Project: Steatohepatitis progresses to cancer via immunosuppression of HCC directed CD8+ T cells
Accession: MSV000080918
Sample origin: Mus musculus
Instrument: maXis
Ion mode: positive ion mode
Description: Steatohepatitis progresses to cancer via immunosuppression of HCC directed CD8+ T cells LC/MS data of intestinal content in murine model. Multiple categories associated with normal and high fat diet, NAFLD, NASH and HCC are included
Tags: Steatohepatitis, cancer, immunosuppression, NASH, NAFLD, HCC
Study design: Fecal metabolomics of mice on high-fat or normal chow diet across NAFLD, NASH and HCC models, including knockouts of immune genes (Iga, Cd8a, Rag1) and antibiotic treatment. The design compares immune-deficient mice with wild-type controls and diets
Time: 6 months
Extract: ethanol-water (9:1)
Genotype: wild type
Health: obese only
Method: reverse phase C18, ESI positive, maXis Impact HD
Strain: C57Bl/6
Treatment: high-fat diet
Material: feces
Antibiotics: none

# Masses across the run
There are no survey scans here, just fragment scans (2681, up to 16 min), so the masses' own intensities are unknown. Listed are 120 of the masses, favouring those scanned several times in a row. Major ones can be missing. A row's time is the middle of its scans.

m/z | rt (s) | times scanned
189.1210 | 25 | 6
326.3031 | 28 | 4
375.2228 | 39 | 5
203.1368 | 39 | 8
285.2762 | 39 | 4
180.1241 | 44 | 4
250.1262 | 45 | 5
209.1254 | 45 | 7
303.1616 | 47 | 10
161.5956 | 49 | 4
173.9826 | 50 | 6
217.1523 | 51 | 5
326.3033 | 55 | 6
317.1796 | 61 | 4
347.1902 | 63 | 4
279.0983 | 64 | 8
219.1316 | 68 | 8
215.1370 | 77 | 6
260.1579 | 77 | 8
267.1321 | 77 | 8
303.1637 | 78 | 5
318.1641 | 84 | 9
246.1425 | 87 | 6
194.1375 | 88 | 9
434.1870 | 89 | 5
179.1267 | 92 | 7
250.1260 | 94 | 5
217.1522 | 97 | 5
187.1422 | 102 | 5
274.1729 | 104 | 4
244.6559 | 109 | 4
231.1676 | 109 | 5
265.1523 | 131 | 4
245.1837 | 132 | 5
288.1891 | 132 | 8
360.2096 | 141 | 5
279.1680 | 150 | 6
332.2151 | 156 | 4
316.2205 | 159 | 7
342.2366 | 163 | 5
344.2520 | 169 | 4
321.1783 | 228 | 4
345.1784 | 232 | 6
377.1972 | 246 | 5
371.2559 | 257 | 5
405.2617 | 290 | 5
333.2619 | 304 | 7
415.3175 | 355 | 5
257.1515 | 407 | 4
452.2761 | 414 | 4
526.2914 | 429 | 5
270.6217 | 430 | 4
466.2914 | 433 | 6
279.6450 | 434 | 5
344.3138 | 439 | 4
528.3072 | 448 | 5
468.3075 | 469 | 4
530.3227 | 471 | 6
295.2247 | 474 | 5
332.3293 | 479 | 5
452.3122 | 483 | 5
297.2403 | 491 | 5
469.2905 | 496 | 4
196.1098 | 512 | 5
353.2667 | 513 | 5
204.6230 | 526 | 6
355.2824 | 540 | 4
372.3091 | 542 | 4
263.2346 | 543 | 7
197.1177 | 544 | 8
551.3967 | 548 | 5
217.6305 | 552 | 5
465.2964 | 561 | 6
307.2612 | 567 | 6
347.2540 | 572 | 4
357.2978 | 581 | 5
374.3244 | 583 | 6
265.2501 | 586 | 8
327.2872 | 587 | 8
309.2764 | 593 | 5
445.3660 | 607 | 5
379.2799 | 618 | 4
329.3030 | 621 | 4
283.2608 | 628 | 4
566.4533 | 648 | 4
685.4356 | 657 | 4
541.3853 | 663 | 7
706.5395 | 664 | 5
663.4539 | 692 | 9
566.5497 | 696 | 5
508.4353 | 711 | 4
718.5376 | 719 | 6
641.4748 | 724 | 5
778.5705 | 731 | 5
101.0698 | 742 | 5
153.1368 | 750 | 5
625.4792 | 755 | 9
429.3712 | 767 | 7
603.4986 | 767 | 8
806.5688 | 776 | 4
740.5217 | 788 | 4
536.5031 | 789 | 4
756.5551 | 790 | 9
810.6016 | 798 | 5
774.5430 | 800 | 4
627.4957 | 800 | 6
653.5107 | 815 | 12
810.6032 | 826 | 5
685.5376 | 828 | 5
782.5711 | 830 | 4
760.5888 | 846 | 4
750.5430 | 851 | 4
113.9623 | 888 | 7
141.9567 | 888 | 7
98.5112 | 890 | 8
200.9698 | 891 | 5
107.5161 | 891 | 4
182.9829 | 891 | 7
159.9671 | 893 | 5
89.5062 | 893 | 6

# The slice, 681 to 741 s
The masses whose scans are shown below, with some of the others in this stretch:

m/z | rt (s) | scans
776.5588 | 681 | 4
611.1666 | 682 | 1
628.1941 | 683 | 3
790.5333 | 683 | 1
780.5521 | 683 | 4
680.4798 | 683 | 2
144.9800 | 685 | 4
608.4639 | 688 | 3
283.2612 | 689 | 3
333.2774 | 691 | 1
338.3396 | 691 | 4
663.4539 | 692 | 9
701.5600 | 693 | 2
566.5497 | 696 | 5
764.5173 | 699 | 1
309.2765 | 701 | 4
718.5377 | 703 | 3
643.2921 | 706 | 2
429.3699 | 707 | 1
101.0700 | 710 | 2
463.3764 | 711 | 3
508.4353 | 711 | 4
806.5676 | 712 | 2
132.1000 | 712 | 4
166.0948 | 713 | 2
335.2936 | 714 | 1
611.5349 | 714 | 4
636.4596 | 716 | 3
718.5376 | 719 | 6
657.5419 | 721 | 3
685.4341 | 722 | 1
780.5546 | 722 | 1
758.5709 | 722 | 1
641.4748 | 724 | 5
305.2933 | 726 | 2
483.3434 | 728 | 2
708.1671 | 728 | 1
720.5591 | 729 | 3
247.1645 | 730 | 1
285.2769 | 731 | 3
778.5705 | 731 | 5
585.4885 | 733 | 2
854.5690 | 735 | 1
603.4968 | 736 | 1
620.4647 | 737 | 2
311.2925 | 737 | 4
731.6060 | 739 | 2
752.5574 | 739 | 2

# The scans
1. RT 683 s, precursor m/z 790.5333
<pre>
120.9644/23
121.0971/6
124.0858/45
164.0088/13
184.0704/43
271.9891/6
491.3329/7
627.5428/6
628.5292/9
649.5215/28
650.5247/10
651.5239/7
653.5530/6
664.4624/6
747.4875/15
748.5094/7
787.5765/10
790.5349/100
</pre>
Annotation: Tentative composition C45H77NO8P+. (p = 0.74).
Annotated peaks:
  164.0088 C4H7NO4P+
  184.0704 C5H15NO4P+
  664.4624 C38H67NO6P+
  747.4875 C43H72O8P+
  790.5349 C45H77NO8P+ precursor

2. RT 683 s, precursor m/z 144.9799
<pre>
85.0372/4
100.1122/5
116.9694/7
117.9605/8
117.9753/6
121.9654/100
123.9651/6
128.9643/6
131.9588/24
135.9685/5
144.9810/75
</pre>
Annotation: Reads as inorganic or metal-containing ion. (p = 0.80)

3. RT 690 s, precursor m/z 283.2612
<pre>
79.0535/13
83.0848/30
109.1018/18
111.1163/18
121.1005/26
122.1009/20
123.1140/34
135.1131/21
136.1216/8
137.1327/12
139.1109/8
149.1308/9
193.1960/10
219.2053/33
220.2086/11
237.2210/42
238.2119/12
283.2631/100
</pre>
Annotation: Probably FA 16:1 ethyl ester, C18H34O2, as [M+H]+.

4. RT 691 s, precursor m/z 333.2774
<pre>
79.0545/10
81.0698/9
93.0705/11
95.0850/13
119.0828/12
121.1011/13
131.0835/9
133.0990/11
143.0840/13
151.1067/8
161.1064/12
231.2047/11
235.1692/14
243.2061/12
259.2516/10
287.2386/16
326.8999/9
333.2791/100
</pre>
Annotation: Tentative composition C22H37O2+.

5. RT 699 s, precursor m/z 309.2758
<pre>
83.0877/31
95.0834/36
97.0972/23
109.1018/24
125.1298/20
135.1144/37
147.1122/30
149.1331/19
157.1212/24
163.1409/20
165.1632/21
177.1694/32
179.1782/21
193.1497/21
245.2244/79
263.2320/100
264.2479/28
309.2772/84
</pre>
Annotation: Likely formula C20H36O2 ([M+H]+, ion C20H37O2+).

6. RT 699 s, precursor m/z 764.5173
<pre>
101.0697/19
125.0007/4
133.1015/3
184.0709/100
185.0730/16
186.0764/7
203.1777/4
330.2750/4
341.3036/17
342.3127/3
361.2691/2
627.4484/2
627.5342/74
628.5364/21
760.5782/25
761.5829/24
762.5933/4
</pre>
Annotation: Tentative composition C43H75NO8P+. (p = 0.85). Class: Glycerophospholipids. A better scan would help confirm this.
Annotated peaks:
  184.0709 C5H15NO4P+
  330.2750 C22H36NO+
  341.3036 C21H41O3+
  627.5342 C41H71O4+

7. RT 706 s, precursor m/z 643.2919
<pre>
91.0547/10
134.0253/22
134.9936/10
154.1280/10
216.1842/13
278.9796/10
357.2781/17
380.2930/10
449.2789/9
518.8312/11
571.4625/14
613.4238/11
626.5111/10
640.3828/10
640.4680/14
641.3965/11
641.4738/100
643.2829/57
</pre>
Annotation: Tentative composition C33H50NaO7P2+. Another ion of the same compound would help confirm this.

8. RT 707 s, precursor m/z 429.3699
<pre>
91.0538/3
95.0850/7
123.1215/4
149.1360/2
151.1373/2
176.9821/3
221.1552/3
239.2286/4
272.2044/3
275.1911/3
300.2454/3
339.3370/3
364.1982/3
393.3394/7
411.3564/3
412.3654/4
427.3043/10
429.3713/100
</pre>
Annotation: Tentative composition C29H49O2+.

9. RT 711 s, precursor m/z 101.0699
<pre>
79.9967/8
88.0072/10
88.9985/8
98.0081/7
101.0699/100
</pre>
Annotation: Tentative composition C4H9N2O+.

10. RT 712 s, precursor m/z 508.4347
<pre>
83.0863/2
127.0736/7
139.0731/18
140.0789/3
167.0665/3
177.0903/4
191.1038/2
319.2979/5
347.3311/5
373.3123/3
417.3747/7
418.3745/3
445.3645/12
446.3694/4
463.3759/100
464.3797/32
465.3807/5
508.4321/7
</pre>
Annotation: Precursor loses C2H7N to 463.3759. Tentative formulas, best first: C31H58NO4+ 0.69. If C31H58NO4+: peaks explained: 463.3759 C29H51O4+, 445.3645 C29H49O3+, 319.2979 C22H39O+, 139.0731 C8H11O2+, 127.0736 C7H11O2+.

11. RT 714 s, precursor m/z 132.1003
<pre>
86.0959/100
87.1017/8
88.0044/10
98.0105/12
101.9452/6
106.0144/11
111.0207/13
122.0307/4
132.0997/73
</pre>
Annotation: [M+H]+ of C6H13NO2; a weak lead is Leucine, CC(C)CC(N)C(=O)O or something close to it. (p = 0.51).
Annotated peaks:
  86.0959 C5H12N+
  132.0997 C6H14NO2+ precursor

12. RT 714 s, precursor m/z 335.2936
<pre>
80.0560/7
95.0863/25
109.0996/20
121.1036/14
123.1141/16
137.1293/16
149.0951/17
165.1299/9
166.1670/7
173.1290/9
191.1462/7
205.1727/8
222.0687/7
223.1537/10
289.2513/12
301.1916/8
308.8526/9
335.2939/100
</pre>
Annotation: Tentative composition C22H39O2+.

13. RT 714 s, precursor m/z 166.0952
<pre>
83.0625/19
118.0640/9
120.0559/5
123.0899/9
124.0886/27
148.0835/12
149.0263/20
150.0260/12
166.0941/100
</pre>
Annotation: Tentative composition C8H12N3O+. A better scan would help confirm this.

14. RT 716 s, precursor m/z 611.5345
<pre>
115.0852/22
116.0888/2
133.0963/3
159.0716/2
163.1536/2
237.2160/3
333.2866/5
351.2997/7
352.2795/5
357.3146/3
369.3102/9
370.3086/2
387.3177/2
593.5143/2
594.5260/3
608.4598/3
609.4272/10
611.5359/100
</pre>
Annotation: Likely formula C36H70N2O5 ([M+H]+, ion C36H71N2O5+). (p = 0.94). Class: Carboxylic acids and derivatives.
Annotated peaks:
  115.0852 C5H11N2O+
  133.0963 C5H13N2O2+
  333.2866 C21H37N2O+
  351.2997 C21H39N2O2+
  352.2795 C21H38NO3+
  369.3102 C21H41N2O3+
  387.3177 C21H43N2O4+
  593.5143 C36H69N2O4+
  611.5359 C36H71N2O5+ precursor
Chance of each structure for C36H70N2O5 [M+H]+:
  CCCCCCCCCCCCCC(CC(=O)NC(CCCN)C(=O)O)OC(=O)CCCCCCCCCCCC(C)C (in silico) (0.08)
  CCCCCCCCCCCCCCC(=O)OC(CCCCCCCCCCCCC)CC(=O)NC(CCCN)C(=O)O (in silico) (0.03)
  CC(C)CCCCCCCCCCCC(=O)OC(CCCCCCCCCCC(C)C)CC(=O)NC(CCCN)C(=O)O (in silico) (0.03)
  something else (0.86)

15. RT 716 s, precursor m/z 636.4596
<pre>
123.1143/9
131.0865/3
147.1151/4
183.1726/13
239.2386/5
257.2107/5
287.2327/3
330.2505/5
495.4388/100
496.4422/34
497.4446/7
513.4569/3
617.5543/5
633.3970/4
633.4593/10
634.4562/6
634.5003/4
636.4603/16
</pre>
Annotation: Fragments are those of a phosphatidylethanolamine. Mass fits PE 28:0, C33H66NO8P, as [M+H]+.
Annotated peaks:
  123.1143 C9H15+
  147.1151 C11H15+
  183.1726 C12H23O+
  495.4388 C31H59O4+
  636.4603 C33H67NO8P+ precursor

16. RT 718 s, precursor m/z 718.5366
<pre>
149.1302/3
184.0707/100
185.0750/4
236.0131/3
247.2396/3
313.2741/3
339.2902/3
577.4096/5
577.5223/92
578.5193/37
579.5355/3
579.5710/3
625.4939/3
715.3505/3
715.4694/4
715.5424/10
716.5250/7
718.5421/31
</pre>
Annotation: The ion is C39H77NO8P+. (p = 1.00). Class: Glycerophospholipids.
Annotated peaks:
  184.0707 C5H15NO4P+
  577.5223 C34H74O4P+
  578.5193 C33H73NO4P+

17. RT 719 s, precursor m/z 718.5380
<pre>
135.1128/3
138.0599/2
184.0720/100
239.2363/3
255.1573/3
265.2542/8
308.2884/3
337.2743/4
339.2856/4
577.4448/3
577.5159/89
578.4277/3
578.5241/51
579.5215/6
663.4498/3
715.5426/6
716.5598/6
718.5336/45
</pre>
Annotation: The ion is C39H77NO8P+. (p = 1.00). Class: Glycerophospholipids.
Annotated peaks:
  184.0720 C5H15NO4P+
  339.2856 C21H39O3+
  577.5159 C37H69O4+
  578.5241 C33H73NO4P+
  718.5336 C39H77NO8P+ precursor

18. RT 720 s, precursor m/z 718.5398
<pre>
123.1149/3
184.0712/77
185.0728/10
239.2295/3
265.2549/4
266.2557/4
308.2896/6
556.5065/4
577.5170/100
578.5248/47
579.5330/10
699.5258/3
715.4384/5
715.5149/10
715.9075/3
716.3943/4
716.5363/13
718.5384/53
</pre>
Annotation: The ion is C39H77NO8P+. (p = 1.00).
Annotated peaks:
  184.0712 C5H15NO4P+
  308.2896 C20H38NO+
  577.5170 C37H69O4+
  578.5248 C33H73NO4P+
  579.5330 C37H71O4+
  718.5384 C39H77NO8P+ precursor

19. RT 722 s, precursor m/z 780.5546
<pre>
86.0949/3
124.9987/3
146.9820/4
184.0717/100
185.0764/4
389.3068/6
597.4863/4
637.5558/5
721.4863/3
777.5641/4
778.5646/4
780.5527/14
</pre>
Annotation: The ion is C42H80NNaO8P+. (p = 0.92) Class: Glycerophospholipids. Another ion of the same compound would help confirm this.

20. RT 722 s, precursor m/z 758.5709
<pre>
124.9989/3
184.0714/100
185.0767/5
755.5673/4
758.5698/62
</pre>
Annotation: A weak lead: PC 34:2, C42H80NO8P, [M+H]+. (p = 0.54).
Annotated peaks:
  184.0714 C5H15NO4P+
  758.5698 C42H81NO8P+ precursor

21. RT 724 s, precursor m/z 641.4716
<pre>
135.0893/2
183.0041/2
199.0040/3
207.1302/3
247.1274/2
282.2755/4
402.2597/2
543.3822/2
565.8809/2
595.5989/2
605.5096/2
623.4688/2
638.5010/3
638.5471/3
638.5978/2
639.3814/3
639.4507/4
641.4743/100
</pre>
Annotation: Tentative composition C40H65O6+. A better scan would help confirm this.

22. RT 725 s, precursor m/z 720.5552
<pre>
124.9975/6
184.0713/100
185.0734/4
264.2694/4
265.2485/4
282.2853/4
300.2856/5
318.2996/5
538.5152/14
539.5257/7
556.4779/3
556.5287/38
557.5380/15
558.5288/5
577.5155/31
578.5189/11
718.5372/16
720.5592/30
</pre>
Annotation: Probably PC 31:0, C39H78NO8P, as [M+H]+. A better scan would help confirm this. (p = 0.74).
Annotated peaks:
  124.9975 C2H6O4P+
  184.0713 C5H15NO4P+
  300.2856 C18H38NO2+
  318.2996 C18H40NO3+
  538.5152 C34H68NO3+
  577.5155 C37H69O4+

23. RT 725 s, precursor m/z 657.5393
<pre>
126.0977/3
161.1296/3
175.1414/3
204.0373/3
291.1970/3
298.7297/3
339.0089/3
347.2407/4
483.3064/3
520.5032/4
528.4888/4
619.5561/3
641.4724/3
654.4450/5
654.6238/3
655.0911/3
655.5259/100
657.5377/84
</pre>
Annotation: Tentative composition C40H74NaO5+. A better scan would help confirm this.

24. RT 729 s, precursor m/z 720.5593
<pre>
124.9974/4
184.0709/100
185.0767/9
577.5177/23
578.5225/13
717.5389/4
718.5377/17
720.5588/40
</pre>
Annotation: [M+H]+ of PC 31:0, C39H78NO8P. (p = 0.96).
Annotated peaks:
  124.9974 C2H6O4P+
  184.0709 C5H15NO4P+
  577.5177 C37H69O4+
  578.5225 C33H73NO4P+

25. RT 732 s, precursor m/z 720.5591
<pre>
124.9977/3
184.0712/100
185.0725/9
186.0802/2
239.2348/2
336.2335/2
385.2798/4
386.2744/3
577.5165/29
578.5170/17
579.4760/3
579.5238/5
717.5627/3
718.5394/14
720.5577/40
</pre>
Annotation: [M+H]+ of PC 31:0, C39H78NO8P. (p = 0.94).
Annotated peaks:
  184.0712 C5H15NO4P+
  577.5165 C37H69O4+
  578.5170 C33H73NO4P+

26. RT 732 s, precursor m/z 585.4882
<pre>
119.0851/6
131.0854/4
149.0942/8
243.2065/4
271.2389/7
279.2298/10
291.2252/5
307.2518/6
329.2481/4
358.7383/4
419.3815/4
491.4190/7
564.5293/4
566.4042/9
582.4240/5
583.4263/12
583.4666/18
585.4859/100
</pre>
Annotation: The ion is C38H65O4+. A better scan would help confirm this.

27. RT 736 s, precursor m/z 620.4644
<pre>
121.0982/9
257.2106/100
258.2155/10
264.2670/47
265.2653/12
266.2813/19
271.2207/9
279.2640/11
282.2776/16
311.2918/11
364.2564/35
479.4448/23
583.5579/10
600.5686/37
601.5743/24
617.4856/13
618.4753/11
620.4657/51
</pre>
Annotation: Likely formula C33H66NO7P ([M+H]+, ion C33H67NO7P+). (p = 0.95). Class: Glycerophospholipids.
Annotated peaks:
  264.2670 C18H34N+
  266.2813 C18H36N+
  279.2640 C19H35O+
  282.2776 C18H36NO+
  311.2918 C20H39O2+
  364.2564 C18H39NO4P+
  479.4448 C31H59O3+
  620.4657 C33H67NO7P+ precursor

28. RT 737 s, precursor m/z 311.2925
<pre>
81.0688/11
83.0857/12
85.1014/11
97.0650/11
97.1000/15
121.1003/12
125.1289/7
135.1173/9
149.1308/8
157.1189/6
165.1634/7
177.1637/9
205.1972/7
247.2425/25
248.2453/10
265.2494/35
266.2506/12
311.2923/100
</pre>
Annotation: Likely formula C20H38O2 ([M+H]+, ion C20H39O2+). (p = 0.96). Class: Fatty Acyls.
Annotated peaks:
  81.0688 C6H9+
  83.0857 C6H11+
  85.1014 C6H13+
  97.0650 C6H9O+
  97.1000 C7H13+
  121.1003 C9H13+
  149.1308 C11H17+
  165.1634 C12H21+
  265.2494 C18H33O+
  311.2923 C20H39O2+ precursor

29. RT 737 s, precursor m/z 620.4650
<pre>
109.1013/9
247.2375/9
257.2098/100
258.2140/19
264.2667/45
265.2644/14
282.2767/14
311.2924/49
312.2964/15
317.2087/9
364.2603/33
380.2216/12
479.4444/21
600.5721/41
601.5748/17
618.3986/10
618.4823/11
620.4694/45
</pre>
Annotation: Likely formula C33H66NO7P ([M+H]+, ion C33H67NO7P+). (p = 0.95). Class: Glycerophospholipids.
Annotated peaks:
  109.1013 C8H13+
  247.2375 C18H31+
  257.2098 C15H29O3+
  264.2667 C18H34N+
  282.2767 C18H36NO+
  311.2924 C20H39O2+
  317.2087 C20H29O3+
  364.2603 C18H39NO4P+
  479.4444 C31H59O3+

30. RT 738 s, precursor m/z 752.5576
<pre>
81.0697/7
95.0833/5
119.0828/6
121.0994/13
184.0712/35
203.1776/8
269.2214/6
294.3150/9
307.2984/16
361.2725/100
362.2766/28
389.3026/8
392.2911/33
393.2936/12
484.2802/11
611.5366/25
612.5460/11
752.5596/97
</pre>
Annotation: The ion is C43H79NO7P+. (p = 1.00). Class: Glycerophospholipids.
Annotated peaks:
  81.0697 C6H9+
  95.0833 C7H11+
  121.0994 C9H13+
  184.0712 C5H15NO4P+
  203.1776 C15H23+
  269.2214 C20H29+
  294.3150 C20H40N+
  307.2984 C21H39O+
  389.3026 C25H41O3+
  484.2802 C25H43NO6P+
  611.5366 C41H71O3+
  752.5596 C43H79NO7P+ precursor

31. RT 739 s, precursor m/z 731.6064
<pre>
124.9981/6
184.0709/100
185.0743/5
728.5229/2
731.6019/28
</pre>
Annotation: sphingomyelin; SM 36:1;O2; C41H83N2O6P; [M+H]+. Only the total of carbons and double bonds is known.
Annotated peaks:
  184.0709 C5H15NO4P+
  731.6019 C41H84N2O6P+ precursor

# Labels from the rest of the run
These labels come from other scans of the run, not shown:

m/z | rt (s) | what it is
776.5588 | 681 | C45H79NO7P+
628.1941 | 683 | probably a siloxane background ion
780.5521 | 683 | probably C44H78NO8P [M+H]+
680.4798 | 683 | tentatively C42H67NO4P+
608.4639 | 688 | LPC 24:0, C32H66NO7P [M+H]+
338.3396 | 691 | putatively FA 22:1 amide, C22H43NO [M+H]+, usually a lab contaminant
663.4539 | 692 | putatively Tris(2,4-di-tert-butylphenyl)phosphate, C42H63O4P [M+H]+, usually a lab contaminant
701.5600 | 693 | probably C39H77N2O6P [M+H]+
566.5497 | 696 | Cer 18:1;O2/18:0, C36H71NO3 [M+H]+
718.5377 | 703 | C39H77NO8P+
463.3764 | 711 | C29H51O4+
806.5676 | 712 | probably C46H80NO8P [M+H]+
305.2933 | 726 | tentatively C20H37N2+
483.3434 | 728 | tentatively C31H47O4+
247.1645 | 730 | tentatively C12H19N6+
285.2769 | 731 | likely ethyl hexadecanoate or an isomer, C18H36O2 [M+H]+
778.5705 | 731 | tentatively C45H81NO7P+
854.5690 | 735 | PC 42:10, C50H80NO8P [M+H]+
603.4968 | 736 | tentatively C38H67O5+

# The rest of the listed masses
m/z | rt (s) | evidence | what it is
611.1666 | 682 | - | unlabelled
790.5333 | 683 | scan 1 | tentatively C45H77NO8P+
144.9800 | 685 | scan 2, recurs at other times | probably an inorganic or metal-containing ion (perhaps background, or a peak's tail)
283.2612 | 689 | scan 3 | likely FA 16:1 ethyl ester, C18H34O2 [M+H]+
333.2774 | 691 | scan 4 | tentatively C22H37O2+
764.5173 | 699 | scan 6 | tentatively C43H75NO8P+
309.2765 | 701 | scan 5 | probably C20H36O2 [M+H]+
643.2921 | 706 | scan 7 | tentatively C33H50NaO7P2+
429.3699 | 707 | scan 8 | tentatively C29H49O2+
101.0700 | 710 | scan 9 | tentatively C4H9N2O+
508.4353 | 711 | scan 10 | unlabelled
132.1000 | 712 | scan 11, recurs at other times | tentatively Leucine or an isomer, C6H13NO2 [M+H]+ (perhaps background, or a peak's tail)
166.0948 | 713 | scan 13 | tentatively C8H12N3O+
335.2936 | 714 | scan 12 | tentatively C22H39O2+
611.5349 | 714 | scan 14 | probably C36H70N2O5 [M+H]+
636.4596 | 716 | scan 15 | PE 28:0, C33H66NO8P [M+H]+
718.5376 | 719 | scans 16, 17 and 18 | C39H77NO8P+
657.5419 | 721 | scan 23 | tentatively C40H74NaO5+
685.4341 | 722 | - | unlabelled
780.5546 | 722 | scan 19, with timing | probably [M+Na]+ of the molecule that gives 758.5709 (tentatively PC 34:2)
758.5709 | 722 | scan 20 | tentatively PC 34:2, C42H80NO8P [M+H]+
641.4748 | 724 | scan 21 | tentatively C40H65O6+
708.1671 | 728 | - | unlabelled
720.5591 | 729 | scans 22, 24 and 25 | likely PC 31:0, C39H78NO8P [M+H]+
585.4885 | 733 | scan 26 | probably C38H65O4+
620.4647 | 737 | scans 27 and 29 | probably C33H66NO7P [M+H]+
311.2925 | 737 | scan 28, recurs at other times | probably C20H38O2 [M+H]+ (perhaps background, or a peak's tail)
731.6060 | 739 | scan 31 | SM 36:1;O2, C41H83N2O6P [M+H]+
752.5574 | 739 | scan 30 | C43H79NO7P+

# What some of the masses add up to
- At 722 s, 2 masses probably come from one molecule, tentatively PC 34:2 (C42H80NO8P): 758.5709 [M+H]+ and 780.5546 [M+Na]+.